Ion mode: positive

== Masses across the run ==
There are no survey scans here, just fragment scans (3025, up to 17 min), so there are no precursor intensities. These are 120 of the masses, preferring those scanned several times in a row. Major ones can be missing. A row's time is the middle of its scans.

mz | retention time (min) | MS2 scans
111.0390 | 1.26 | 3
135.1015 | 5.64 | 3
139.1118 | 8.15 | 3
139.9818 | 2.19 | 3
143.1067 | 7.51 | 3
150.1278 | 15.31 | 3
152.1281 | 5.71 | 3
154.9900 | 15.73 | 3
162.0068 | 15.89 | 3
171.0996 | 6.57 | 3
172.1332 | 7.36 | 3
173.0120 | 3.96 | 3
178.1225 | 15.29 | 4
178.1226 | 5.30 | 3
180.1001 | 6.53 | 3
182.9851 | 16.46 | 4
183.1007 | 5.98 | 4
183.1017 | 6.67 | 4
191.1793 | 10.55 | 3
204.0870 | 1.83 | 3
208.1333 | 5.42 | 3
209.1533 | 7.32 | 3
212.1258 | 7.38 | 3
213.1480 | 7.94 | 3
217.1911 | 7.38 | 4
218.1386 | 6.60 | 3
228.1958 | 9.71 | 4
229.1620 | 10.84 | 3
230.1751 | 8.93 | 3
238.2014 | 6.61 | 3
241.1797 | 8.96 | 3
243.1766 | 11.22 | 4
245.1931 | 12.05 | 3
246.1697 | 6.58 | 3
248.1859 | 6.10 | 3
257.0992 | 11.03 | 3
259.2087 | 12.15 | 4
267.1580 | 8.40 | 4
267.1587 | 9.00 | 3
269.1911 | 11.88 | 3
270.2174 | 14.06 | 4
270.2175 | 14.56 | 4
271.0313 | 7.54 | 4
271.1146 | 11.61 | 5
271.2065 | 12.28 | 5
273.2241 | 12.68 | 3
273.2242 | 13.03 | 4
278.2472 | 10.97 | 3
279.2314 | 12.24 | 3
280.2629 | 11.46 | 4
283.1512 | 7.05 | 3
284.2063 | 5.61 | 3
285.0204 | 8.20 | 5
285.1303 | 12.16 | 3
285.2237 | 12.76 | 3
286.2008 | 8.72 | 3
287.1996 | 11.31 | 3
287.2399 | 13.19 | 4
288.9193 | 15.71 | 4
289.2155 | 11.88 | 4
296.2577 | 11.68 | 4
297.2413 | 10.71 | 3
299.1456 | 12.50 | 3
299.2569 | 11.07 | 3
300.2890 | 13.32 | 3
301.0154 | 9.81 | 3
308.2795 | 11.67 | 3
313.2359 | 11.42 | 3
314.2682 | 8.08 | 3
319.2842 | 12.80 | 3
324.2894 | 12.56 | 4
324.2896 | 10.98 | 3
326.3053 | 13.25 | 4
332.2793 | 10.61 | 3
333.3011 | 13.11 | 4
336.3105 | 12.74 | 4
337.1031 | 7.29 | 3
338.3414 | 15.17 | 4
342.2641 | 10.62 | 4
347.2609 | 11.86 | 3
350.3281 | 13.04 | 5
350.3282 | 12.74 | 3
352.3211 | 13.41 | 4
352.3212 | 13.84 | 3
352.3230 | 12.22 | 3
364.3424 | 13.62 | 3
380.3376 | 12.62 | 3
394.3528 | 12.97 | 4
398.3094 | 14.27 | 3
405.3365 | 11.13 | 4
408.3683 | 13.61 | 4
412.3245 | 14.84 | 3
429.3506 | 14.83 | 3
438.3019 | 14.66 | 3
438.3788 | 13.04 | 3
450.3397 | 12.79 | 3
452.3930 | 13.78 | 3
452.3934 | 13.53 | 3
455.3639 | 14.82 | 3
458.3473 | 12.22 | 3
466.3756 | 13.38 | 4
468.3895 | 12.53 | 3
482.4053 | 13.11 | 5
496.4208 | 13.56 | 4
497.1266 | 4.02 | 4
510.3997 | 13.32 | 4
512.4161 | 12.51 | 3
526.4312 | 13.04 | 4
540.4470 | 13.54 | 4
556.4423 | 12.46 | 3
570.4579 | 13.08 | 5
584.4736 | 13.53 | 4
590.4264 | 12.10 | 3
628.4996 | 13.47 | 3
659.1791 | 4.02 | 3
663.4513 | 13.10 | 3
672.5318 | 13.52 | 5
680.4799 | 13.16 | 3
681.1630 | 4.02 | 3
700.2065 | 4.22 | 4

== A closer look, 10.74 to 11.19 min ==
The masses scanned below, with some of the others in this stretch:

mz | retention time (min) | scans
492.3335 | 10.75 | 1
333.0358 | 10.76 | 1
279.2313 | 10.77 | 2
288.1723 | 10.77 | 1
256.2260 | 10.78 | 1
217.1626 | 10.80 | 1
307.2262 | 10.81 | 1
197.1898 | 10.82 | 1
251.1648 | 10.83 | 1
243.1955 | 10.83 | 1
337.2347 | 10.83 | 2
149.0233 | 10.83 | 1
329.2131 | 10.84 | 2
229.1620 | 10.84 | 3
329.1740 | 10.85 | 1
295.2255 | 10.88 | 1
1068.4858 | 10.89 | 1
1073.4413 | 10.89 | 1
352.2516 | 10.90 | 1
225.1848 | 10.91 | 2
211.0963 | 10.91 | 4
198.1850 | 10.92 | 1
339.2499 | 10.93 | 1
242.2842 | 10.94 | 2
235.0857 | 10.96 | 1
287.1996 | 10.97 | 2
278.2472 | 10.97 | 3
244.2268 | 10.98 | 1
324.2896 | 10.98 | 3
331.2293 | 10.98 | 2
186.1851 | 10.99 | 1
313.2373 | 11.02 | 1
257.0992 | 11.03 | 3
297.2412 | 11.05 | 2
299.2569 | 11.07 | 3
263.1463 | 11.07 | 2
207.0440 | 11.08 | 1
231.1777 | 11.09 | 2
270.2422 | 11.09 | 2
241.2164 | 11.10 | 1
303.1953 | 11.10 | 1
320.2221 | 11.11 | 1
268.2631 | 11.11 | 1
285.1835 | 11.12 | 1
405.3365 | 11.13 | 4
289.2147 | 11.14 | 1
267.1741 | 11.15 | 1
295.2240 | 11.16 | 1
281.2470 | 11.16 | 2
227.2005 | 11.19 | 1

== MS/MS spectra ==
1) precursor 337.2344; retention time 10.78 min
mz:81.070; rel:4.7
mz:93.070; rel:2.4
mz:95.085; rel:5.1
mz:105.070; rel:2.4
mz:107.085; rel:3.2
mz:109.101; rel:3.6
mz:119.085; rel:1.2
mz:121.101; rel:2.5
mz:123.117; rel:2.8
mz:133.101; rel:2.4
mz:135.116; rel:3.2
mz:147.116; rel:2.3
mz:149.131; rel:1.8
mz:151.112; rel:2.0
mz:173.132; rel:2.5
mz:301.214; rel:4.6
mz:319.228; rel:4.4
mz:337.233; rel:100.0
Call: Ranked ion formulas (unconfirmed): C18H34NaO4+, score 0.09. Mass differences fit 2 H2O to 301.214. By mass alone: 135.116 C10H15+, 133.101 C10H13+, 123.117 C9H15+, 121.101 C9H13+, 119.085 C9H11+, 109.101 C8H13+, 107.085 C8H11+, 105.070 C8H9+, 95.085 C7H11+, 93.070 C7H9+, 81.070 C6H9+.

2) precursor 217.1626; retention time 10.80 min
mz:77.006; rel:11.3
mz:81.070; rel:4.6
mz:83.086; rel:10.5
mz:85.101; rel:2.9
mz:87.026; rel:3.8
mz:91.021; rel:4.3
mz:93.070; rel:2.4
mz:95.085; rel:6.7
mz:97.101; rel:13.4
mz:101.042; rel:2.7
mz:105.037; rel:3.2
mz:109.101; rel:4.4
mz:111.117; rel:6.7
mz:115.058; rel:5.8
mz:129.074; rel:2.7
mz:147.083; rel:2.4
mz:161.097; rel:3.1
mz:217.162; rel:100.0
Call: Ion C12H25OS+, likely [M+H]+ of C12H24OS; structure open.
Peaks: 217.162 C12H25OS+ (precursor) | 147.083 C7H15OS+ | 129.074 C7H13S+ | 115.058 C6H11S+ | 111.117 C8H15+ | 109.101 C8H13+ | 105.037 C4H9OS+ | 101.042 C5H9S+ | 97.101 C7H13+ | 95.085 C7H11+ | 93.070 C7H9+ | 91.021 C3H7OS+ | 87.026 C4H7S+ | 85.101 C6H13+ | 83.086 C6H11+ | 81.070 C6H9+ | 77.006 C2H5OS+

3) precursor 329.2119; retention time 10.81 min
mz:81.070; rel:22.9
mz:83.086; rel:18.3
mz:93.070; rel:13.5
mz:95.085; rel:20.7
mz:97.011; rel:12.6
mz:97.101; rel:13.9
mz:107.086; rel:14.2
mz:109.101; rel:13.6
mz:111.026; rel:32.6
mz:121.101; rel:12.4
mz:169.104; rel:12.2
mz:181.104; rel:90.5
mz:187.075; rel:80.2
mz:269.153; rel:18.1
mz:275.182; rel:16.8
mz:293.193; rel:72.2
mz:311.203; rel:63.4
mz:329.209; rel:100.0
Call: Best ion formula, uncertain: C21H29O3+. This spectrum alone may not be enough to confirm it.

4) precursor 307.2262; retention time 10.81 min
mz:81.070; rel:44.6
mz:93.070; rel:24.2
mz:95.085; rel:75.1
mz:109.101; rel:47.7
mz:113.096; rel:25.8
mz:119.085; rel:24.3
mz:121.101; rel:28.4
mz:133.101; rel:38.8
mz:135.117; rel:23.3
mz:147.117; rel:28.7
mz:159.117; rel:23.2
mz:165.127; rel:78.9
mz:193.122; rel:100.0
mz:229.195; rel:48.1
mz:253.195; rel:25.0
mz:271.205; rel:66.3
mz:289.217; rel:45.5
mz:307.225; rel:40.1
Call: Ion C19H31O3+, likely [M+H]+ of C19H30O3; structure open.
Peaks: 307.225 C19H31O3+ (precursor) | 289.217 C19H29O2+ | 271.205 C19H27O+ | 253.195 C19H25+ | 229.195 C17H25+ | 193.122 C12H17O2+ | 165.127 C11H17O+ | 159.117 C12H15+ | 147.117 C11H15+ | 135.117 C10H15+ | 133.101 C10H13+ | 121.101 C9H13+ | 119.085 C9H11+ | 113.096 C7H13O+ | 109.101 C8H13+ | 95.085 C7H11+ | 93.070 C7H9+ | 81.070 C6H9+

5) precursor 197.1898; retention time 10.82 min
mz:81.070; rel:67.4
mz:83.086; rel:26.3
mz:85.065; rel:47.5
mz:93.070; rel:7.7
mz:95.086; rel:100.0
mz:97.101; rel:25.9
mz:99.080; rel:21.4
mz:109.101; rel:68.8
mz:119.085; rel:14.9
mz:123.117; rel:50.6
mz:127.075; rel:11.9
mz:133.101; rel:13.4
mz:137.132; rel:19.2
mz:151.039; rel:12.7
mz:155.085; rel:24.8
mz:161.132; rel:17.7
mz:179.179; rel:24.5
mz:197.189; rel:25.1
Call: Composition C13H25O+; not identified further.
Peaks: 197.189 C13H25O+ (precursor) | 179.179 C13H23+ | 137.132 C10H17+ | 123.117 C9H15+ | 109.101 C8H13+ | 99.080 C6H11O+ | 97.101 C7H13+ | 95.086 C7H11+ | 93.070 C7H9+ | 85.065 C5H9O+ | 83.086 C6H11+ | 81.070 C6H9+

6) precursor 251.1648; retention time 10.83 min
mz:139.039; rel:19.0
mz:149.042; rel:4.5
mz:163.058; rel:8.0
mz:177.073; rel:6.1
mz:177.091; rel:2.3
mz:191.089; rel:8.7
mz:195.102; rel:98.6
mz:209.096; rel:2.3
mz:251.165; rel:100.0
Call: Tentatively 3,5-Di-Tert-Butyl-4-Hydroxybenzoic Acid, CC(C)(C)c1cc(C(=O)O)cc(C(C)(C)C)c1O (C15H22O3, [M+H]+). Class: Benzene and substituted derivatives.
Ranked candidates for C15H22O3 [M+H]+: 3,5-Di-Tert-Butyl-4-Hydroxybenzoic Acid, CC(C)(C)c1cc(C(=O)O)cc(C(C)(C)C)c1O 56% | something else 44%
Peaks: 251.165 C15H23O3+ (precursor) | 195.102 C11H15O3+ | 139.039 C7H7O3+

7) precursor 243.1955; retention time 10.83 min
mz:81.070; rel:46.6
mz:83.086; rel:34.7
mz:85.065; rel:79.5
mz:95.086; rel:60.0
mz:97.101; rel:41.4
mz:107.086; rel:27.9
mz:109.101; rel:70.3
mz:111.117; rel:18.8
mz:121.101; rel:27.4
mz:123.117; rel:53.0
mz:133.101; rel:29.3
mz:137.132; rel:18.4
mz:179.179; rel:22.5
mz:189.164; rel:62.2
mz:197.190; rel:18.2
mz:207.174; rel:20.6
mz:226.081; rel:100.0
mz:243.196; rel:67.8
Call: Ion C14H27O3+, likely [M+H]+ of C14H26O3; structure open. Class: Fatty Acyls.
Ranked candidates for C14H26O3 [M+H]+: 9-oxotetradecanoic acid, CCCCCC(=O)CCCCCCCC(=O)O 29% | 13-keto myristic acid, CC(=O)CCCCCCCCCCCC(=O)O 4% | something else 67%
Peaks: 243.196 C14H27O3+ (precursor) | 207.174 C14H23O+ | 197.190 C13H25O+ | 189.164 C14H21+ | 179.179 C13H23+ | 137.132 C10H17+ | 133.101 C10H13+ | 123.117 C9H15+ | 121.101 C9H13+ | 111.117 C8H15+ | 109.101 C8H13+ | 107.086 C8H11+ | 97.101 C7H13+ | 95.086 C7H11+ | 85.065 C5H9O+ | 83.086 C6H11+ | 81.070 C6H9+

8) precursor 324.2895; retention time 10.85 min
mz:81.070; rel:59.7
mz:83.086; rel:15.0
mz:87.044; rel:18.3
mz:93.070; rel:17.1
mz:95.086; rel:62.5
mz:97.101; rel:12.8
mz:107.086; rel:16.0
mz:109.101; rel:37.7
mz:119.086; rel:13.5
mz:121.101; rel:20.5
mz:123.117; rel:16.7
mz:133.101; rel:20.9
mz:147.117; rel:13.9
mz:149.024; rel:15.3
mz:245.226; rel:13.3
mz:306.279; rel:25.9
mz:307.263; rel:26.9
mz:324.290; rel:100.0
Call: Ion C20H38NO2+, likely [M+H]+ of C20H37NO2; structure open.
Peaks: 324.290 C20H38NO2+ (precursor) | 307.263 C20H35O2+ | 306.279 C20H36NO+ | 245.226 C18H29+ | 147.117 C11H15+ | 133.101 C10H13+ | 123.117 C9H15+ | 121.101 C9H13+ | 119.086 C9H11+ | 109.101 C8H13+ | 107.086 C8H11+ | 97.101 C7H13+ | 95.086 C7H11+ | 93.070 C7H9+ | 87.044 C4H7O2+ | 83.086 C6H11+ | 81.070 C6H9+

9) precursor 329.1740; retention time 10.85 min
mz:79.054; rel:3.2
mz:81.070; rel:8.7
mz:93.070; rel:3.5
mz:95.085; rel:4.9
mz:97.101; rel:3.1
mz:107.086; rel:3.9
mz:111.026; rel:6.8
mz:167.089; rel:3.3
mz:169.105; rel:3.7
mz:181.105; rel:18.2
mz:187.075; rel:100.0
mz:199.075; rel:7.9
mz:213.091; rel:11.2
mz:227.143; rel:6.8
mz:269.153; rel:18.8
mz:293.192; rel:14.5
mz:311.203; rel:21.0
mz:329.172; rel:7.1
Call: Best ion formula, uncertain: C20H25O4+.
Peaks: 329.172 C20H25O4+ (precursor) | 269.153 C18H21O2+ | 227.143 C16H19O+ | 213.091 C14H13O2+ | 199.075 C13H11O2+ | 187.075 C12H11O2+ | 95.085 C7H11+ | 81.070 C6H9+

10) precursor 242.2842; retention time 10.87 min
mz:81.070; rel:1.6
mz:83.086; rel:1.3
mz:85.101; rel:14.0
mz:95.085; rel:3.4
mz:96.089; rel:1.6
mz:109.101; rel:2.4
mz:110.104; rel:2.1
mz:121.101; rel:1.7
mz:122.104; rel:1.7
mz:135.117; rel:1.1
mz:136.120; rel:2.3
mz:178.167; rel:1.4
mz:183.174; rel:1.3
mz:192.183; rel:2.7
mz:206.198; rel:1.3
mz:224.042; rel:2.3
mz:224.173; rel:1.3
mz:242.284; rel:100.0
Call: Composition C16H36N+; not identified further.

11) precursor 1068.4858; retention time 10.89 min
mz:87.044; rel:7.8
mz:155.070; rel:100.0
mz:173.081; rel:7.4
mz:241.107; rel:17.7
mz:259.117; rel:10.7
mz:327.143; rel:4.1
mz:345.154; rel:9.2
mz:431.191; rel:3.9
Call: Ion C48H78NO25+, likely [M+NH4]+ of C48H74O25; structure open. Class: Carboxylic acids and derivatives.
Ranked candidates for C48H74O25 [M+NH4]+: CC(O)CC(=O)OC(C)CC(=O)OC(C)CC(=O)OC(C)CC(=O)OC(C)CC(=O)OC(C)CC(=O)OC(C)CC(=O)OC(C)CC(=O)OC(C)CC(=O)OC(C)CC(=O)OC(C)CC(=O)OC(C)CC(=O)O (in silico) 21% | something else 79%
Peaks: 345.154 C16H25O8+ | 327.143 C16H23O7+ | 259.117 C12H19O6+ | 241.107 C12H17O5+ | 173.081 C8H13O4+ | 155.070 C8H11O3+ | 87.044 C4H7O2+

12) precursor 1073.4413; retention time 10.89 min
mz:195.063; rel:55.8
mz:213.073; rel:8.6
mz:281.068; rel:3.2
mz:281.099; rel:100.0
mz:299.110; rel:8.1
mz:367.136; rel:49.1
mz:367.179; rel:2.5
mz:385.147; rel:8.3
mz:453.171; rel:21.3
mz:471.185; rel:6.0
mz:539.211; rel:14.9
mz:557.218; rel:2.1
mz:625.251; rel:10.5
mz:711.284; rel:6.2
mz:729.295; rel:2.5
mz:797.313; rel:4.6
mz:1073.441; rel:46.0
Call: Appears at about the same time as scan 11, and together they fit one molecule, C48H74O25, as [M+NH4]+ there and [M+Na]+ here. That would make the ion C48H74NaO25+.
Ranked candidates for C48H74O25 [M+Na]+: CC(O)CC(=O)OC(C)CC(=O)OC(C)CC(=O)OC(C)CC(=O)OC(C)CC(=O)OC(C)CC(=O)OC(C)CC(=O)OC(C)CC(=O)OC(C)CC(=O)OC(C)CC(=O)OC(C)CC(=O)OC(C)CC(=O)O (in silico) 22% | something else 78%
Peaks: 1073.441 C48H74NaO25+ (precursor) | 625.251 C30H41O14+ | 385.147 C16H26NaO9+ | 367.136 C16H24NaO8+ | 299.110 C12H20NaO7+ | 281.099 C12H18NaO6+ | 213.073 C8H14NaO5+ | 195.063 C8H12NaO4+

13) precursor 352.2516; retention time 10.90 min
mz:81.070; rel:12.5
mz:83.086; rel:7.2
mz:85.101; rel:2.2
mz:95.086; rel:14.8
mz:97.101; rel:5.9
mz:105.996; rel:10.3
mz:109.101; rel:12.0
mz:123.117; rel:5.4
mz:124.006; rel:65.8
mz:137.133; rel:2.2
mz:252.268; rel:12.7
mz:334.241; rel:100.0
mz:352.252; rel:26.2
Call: Ion C17H38NO4S+, likely [M+H]+ of C17H37NO4S; structure open. Class: Organic sulfonic acids and derivatives.
Peaks: 352.252 C17H38NO4S+ (precursor) | 334.241 C17H36NO3S+ | 252.268 C17H34N+ | 124.006 C2H6NO3S+ | 123.117 C9H15+ | 109.101 C8H13+ | 105.996 C2H4NO2S+ | 97.101 C7H13+ | 95.086 C7H11+ | 83.086 C6H11+ | 81.070 C6H9+

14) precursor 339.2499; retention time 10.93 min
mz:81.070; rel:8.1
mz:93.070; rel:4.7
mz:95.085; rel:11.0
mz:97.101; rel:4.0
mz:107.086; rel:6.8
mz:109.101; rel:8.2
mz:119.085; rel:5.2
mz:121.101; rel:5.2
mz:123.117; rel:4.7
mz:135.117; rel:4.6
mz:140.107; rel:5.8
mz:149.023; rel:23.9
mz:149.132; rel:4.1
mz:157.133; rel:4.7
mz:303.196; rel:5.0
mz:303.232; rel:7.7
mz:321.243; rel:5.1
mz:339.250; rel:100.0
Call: Ion C18H36NaO4+, likely [M+Na]+ of C18H36O4; structure open. Class: Fatty Acyls. This ion alone may not settle the call.
Peaks: 339.250 C18H36NaO4+ (precursor) | 149.132 C11H17+ | 135.117 C10H15+ | 123.117 C9H15+ | 121.101 C9H13+ | 119.085 C9H11+ | 109.101 C8H13+ | 107.086 C8H11+ | 97.101 C7H13+ | 95.085 C7H11+ | 93.070 C7H9+ | 81.070 C6H9+

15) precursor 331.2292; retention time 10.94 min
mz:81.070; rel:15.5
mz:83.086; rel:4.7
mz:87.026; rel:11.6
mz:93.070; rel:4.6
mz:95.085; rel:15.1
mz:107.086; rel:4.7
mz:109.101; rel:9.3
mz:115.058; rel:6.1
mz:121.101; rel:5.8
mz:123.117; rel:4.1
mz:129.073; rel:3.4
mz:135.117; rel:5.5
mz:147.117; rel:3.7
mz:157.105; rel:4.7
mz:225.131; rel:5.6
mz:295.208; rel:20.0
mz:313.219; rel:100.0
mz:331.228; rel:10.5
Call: Ion C18H35O3S+, likely [M+H]+ of C18H34O3S; structure open.
Ranked candidates for C18H34O3S [M+H]+: O=C(O)CCCCCCCC1CCC(CCCCCCO)S1 (in silico) 7% | 8-[3-[(2R)-2-hydroxyoctyl]thiiran-2-yl]octanoic acid, CCCCCCC(O)CC1SC1CCCCCCCC(=O)O 4% | something else 89%
Peaks: 331.228 C18H35O3S+ (precursor) | 313.219 C18H33O2S+ | 295.208 C18H31OS+ | 157.105 C9H17S+ | 135.117 C10H15+ | 123.117 C9H15+ | 121.101 C9H13+ | 115.058 C6H11S+ | 109.101 C8H13+ | 107.086 C8H11+ | 95.085 C7H11+ | 93.070 C7H9+ | 87.026 C4H7S+ | 83.086 C6H11+ | 81.070 C6H9+

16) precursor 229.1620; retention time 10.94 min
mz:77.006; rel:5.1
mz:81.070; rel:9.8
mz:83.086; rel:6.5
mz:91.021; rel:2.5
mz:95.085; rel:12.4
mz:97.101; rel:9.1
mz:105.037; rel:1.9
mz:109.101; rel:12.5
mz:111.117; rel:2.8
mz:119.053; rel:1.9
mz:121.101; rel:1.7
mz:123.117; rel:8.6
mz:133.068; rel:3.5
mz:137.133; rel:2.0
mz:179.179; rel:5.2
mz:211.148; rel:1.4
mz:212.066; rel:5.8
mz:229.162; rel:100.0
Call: Ion C13H25OS+, likely [M+H]+ of C13H24OS; structure open.
Peaks: 229.162 C13H25OS+ (precursor) | 179.179 C13H23+ | 137.133 C10H17+ | 133.068 C6H13OS+ | 123.117 C9H15+ | 121.101 C9H13+ | 119.053 C5H11OS+ | 111.117 C8H15+ | 109.101 C8H13+ | 105.037 C4H9OS+ | 97.101 C7H13+ | 95.085 C7H11+ | 91.021 C3H7OS+ | 83.086 C6H11+ | 81.070 C6H9+ | 77.006 C2H5OS+

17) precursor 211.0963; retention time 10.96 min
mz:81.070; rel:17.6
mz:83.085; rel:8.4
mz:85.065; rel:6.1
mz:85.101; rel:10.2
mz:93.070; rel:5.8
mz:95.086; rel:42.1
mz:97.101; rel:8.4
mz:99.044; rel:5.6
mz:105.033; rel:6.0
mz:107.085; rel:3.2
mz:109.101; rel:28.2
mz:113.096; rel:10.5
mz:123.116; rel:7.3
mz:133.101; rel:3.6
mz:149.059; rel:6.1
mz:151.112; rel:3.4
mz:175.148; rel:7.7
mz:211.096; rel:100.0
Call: Composition C11H15O4+; not identified further.
Peaks: 211.096 C11H15O4+ (precursor) | 149.059 C9H9O2+ | 133.101 C10H13+ | 123.116 C9H15+ | 113.096 C7H13O+ | 109.101 C8H13+ | 107.085 C8H11+ | 105.033 C7H5O+ | 99.044 C5H7O2+ | 97.101 C7H13+ | 95.086 C7H11+ | 93.070 C7H9+ | 85.065 C5H9O+ | 83.085 C6H11+ | 81.070 C6H9+

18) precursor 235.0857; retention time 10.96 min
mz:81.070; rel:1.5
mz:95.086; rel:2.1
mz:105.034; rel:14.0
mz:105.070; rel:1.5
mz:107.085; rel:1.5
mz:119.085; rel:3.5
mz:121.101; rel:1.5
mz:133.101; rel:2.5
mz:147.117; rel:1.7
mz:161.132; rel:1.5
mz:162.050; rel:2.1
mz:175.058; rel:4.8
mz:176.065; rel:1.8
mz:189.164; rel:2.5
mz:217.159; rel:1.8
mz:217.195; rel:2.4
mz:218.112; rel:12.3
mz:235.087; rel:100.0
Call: By mass alone: 119.085 C9H11+, 105.070 C8H9+, 95.086 C7H11+, 81.070 C6H9+.

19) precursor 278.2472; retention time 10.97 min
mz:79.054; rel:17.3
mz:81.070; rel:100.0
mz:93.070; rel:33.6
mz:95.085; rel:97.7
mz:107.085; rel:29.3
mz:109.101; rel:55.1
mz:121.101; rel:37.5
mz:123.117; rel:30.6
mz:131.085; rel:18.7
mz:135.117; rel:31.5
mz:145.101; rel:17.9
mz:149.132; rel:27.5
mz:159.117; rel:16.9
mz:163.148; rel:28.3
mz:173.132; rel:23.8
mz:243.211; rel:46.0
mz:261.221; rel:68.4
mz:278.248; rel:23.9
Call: Composition C18H32NO+; not identified further.
Peaks: 278.248 C18H32NO+ (precursor) | 261.221 C18H29O+ | 243.211 C18H27+ | 163.148 C12H19+ | 149.132 C11H17+ | 145.101 C11H13+ | 135.117 C10H15+ | 131.085 C10H11+ | 123.117 C9H15+ | 121.101 C9H13+ | 109.101 C8H13+ | 107.085 C8H11+ | 95.085 C7H11+ | 93.070 C7H9+ | 81.070 C6H9+ | 79.054 C6H7+

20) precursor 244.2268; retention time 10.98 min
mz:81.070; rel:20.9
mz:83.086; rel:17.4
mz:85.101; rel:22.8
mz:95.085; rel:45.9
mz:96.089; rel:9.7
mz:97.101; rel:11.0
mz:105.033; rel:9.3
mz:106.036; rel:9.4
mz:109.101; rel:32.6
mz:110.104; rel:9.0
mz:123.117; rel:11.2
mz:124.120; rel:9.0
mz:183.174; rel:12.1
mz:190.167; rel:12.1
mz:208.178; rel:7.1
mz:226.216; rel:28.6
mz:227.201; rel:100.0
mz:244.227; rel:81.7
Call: Tentatively N-(3-hydroxypropyl)undecanamide, CCCCCCCCCCC(=O)NCCCO or a related isomer (C14H29NO2, [M+H]+). Class: Organonitrogen compounds.
Peaks: 244.227 C14H30NO2+ (precursor) | 227.201 C14H27O2+ | 226.216 C14H28NO+ | 183.174 C12H23O+ | 123.117 C9H15+ | 109.101 C8H13+ | 97.101 C7H13+ | 95.085 C7H11+ | 85.101 C6H13+ | 83.086 C6H11+ | 81.070 C6H9+

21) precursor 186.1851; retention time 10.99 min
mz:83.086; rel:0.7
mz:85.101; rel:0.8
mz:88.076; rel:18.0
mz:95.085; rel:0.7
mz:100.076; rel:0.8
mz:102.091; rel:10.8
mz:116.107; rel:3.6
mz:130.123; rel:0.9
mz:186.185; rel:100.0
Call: Ion C11H24NO+, likely [M+H]+ of C11H23NO; structure open.
Ranked candidates for C11H23NO [M+H]+: undecanamide, CCCCCCCCCCC(N)=O 49% | something else 51%
Peaks: 186.185 C11H24NO+ (precursor) | 130.123 C7H16NO+ | 116.107 C6H14NO+ | 102.091 C5H12NO+ | 100.076 C5H10NO+ | 88.076 C4H10NO+ | 85.101 C6H13+

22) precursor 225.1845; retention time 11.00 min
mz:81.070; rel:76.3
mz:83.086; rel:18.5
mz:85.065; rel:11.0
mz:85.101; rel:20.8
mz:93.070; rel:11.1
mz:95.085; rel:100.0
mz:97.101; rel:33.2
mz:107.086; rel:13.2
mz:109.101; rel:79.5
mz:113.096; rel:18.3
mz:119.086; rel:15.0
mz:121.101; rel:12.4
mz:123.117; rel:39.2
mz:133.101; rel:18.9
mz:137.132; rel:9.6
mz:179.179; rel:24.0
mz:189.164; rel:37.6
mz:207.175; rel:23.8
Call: Elutes with scan 7, and the two masses fit one molecule, C14H26O3, as [M+H]+ there and [M+H-H2O]+ here. That would make the ion C14H25O2+.
Peaks: 207.175 C14H23O+ | 189.164 C14H21+ | 137.132 C10H17+ | 123.117 C9H15+ | 121.101 C9H13+ | 119.086 C9H11+ | 113.096 C7H13O+ | 109.101 C8H13+ | 107.086 C8H11+ | 97.101 C7H13+ | 95.085 C7H11+ | 93.070 C7H9+ | 85.101 C6H13+ | 85.065 C5H9O+ | 83.086 C6H11+ | 81.070 C6H9+

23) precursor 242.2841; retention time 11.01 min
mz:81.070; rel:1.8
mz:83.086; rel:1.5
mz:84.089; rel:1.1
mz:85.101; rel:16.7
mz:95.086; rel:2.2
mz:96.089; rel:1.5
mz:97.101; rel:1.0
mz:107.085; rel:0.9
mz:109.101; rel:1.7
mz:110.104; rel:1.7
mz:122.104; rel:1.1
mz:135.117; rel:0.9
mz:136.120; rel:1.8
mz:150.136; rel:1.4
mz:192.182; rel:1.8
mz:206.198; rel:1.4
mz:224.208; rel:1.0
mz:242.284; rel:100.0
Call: Composition C16H36N+; not identified further. Class: Organonitrogen compounds.
Peaks: 242.284 C16H36N+ (precursor) | 97.101 C7H13+ | 85.101 C6H13+ | 83.086 C6H11+

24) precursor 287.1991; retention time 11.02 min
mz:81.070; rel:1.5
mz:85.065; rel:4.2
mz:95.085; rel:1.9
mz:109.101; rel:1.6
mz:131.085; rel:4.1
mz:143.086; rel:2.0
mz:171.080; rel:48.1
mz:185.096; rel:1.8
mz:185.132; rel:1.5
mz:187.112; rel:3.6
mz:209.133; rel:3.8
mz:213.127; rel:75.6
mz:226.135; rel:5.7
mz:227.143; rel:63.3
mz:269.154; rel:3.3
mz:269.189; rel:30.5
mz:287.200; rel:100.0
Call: Composition C19H27O2+; not identified further. Class: Prenol lipids.
Peaks: 287.200 C19H27O2+ (precursor) | 269.189 C19H25O+ | 227.143 C16H19O+ | 213.127 C15H17O+ | 209.133 C16H17+ | 187.112 C13H15O+ | 171.080 C12H11O+ | 131.085 C10H11+ | 85.065 C5H9O+

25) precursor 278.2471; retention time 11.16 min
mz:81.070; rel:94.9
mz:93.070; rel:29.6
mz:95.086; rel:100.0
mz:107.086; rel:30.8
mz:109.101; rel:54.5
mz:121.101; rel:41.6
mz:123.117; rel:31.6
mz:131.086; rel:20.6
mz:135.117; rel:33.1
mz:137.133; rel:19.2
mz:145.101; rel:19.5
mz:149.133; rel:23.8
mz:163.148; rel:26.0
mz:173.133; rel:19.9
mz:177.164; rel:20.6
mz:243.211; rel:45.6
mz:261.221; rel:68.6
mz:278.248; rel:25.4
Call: Composition C18H32NO+; not identified further.
Peaks: 278.248 C18H32NO+ (precursor) | 261.221 C18H29O+ | 243.211 C18H27+ | 177.164 C13H21+ | 163.148 C12H19+ | 149.133 C11H17+ | 145.101 C11H13+ | 137.133 C10H17+ | 135.117 C10H15+ | 131.086 C10H11+ | 123.117 C9H15+ | 121.101 C9H13+ | 109.101 C8H13+ | 107.086 C8H11+ | 95.086 C7H11+ | 93.070 C7H9+ | 81.070 C6H9+

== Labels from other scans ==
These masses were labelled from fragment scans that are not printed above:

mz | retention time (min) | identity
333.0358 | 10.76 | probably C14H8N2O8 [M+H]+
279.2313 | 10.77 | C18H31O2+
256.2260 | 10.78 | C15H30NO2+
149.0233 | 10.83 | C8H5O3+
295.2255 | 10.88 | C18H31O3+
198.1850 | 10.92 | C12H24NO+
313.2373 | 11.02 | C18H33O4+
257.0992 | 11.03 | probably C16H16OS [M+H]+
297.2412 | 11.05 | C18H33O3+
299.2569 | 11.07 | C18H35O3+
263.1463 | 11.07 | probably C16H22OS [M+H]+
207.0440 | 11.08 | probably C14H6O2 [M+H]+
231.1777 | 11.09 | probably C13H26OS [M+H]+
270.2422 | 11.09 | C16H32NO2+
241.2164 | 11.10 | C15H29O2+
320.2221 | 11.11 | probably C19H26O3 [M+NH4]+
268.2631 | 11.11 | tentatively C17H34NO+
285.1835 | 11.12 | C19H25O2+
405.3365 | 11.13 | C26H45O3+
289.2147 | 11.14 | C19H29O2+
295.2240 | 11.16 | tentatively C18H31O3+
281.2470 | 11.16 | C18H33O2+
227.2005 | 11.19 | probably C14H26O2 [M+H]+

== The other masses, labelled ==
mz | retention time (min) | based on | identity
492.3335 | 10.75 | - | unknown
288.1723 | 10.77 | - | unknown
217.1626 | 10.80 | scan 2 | probably C12H24OS [M+H]+
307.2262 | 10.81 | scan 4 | probably C19H30O3 [M+H]+
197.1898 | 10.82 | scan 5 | C13H25O+
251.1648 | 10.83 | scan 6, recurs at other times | tentatively 3,5-Di-Tert-Butyl-4-Hydroxybenzoic Acid, C15H22O3 [M+H]+, usually a lab contaminant (perhaps background, or a peak's tail)
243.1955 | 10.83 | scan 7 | probably C14H26O3 [M+H]+
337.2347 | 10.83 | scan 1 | unknown
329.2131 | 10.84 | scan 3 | tentatively C21H29O3+
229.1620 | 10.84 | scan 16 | probably C13H24OS [M+H]+
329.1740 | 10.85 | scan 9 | tentatively C20H25O4+
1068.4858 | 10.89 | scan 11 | probably C48H74O25 [M+NH4]+
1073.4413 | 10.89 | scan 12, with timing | probably [M+Na]+ of the molecule that gives 1068.4858 (C48H74O25)
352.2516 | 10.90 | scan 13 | probably C17H37NO4S [M+H]+
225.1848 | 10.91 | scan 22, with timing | probably [M+H-H2O]+ of the molecule that gives 243.1955 (C14H26O3)
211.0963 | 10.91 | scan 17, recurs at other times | C11H15O4+ (perhaps background, or a peak's tail)
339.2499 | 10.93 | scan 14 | probably C18H36O4 [M+Na]+
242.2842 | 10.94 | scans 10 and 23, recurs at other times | probably C16H36N+ (perhaps background, or a peak's tail)
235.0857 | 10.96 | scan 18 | unknown
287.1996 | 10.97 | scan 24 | C19H27O2+
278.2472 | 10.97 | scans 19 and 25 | C18H32NO+
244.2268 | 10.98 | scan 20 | tentatively N-(3-hydroxypropyl)undecanamide or an isomer, C14H29NO2 [M+H]+
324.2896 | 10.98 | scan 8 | probably C20H37NO2 [M+H]+
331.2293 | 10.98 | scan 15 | probably C18H34O3S [M+H]+
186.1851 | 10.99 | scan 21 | probably C11H23NO [M+H]+
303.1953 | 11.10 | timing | probably [M+H]+ of the molecule that gives 320.2221 (C19H26O3)
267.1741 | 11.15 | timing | probably [M+H-2H2O]+ of the molecule that gives 320.2221 (C19H26O3)

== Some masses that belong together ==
- At 10.83 min, 2 masses probably come from one molecule, C14H26O3: 243.1955 [M+H]+ and 225.1848 [M+H-H2O]+.
- At 10.89 min, 2 masses probably come from one molecule, C48H74O25: 1068.4858 [M+NH4]+ and 1073.4413 [M+Na]+.
- At 11.11 min, 3 masses probably come from one molecule, C19H26O3: 320.2221 [M+NH4]+, 303.1953 [M+H]+ and 267.1741 [M+H-2H2O]+.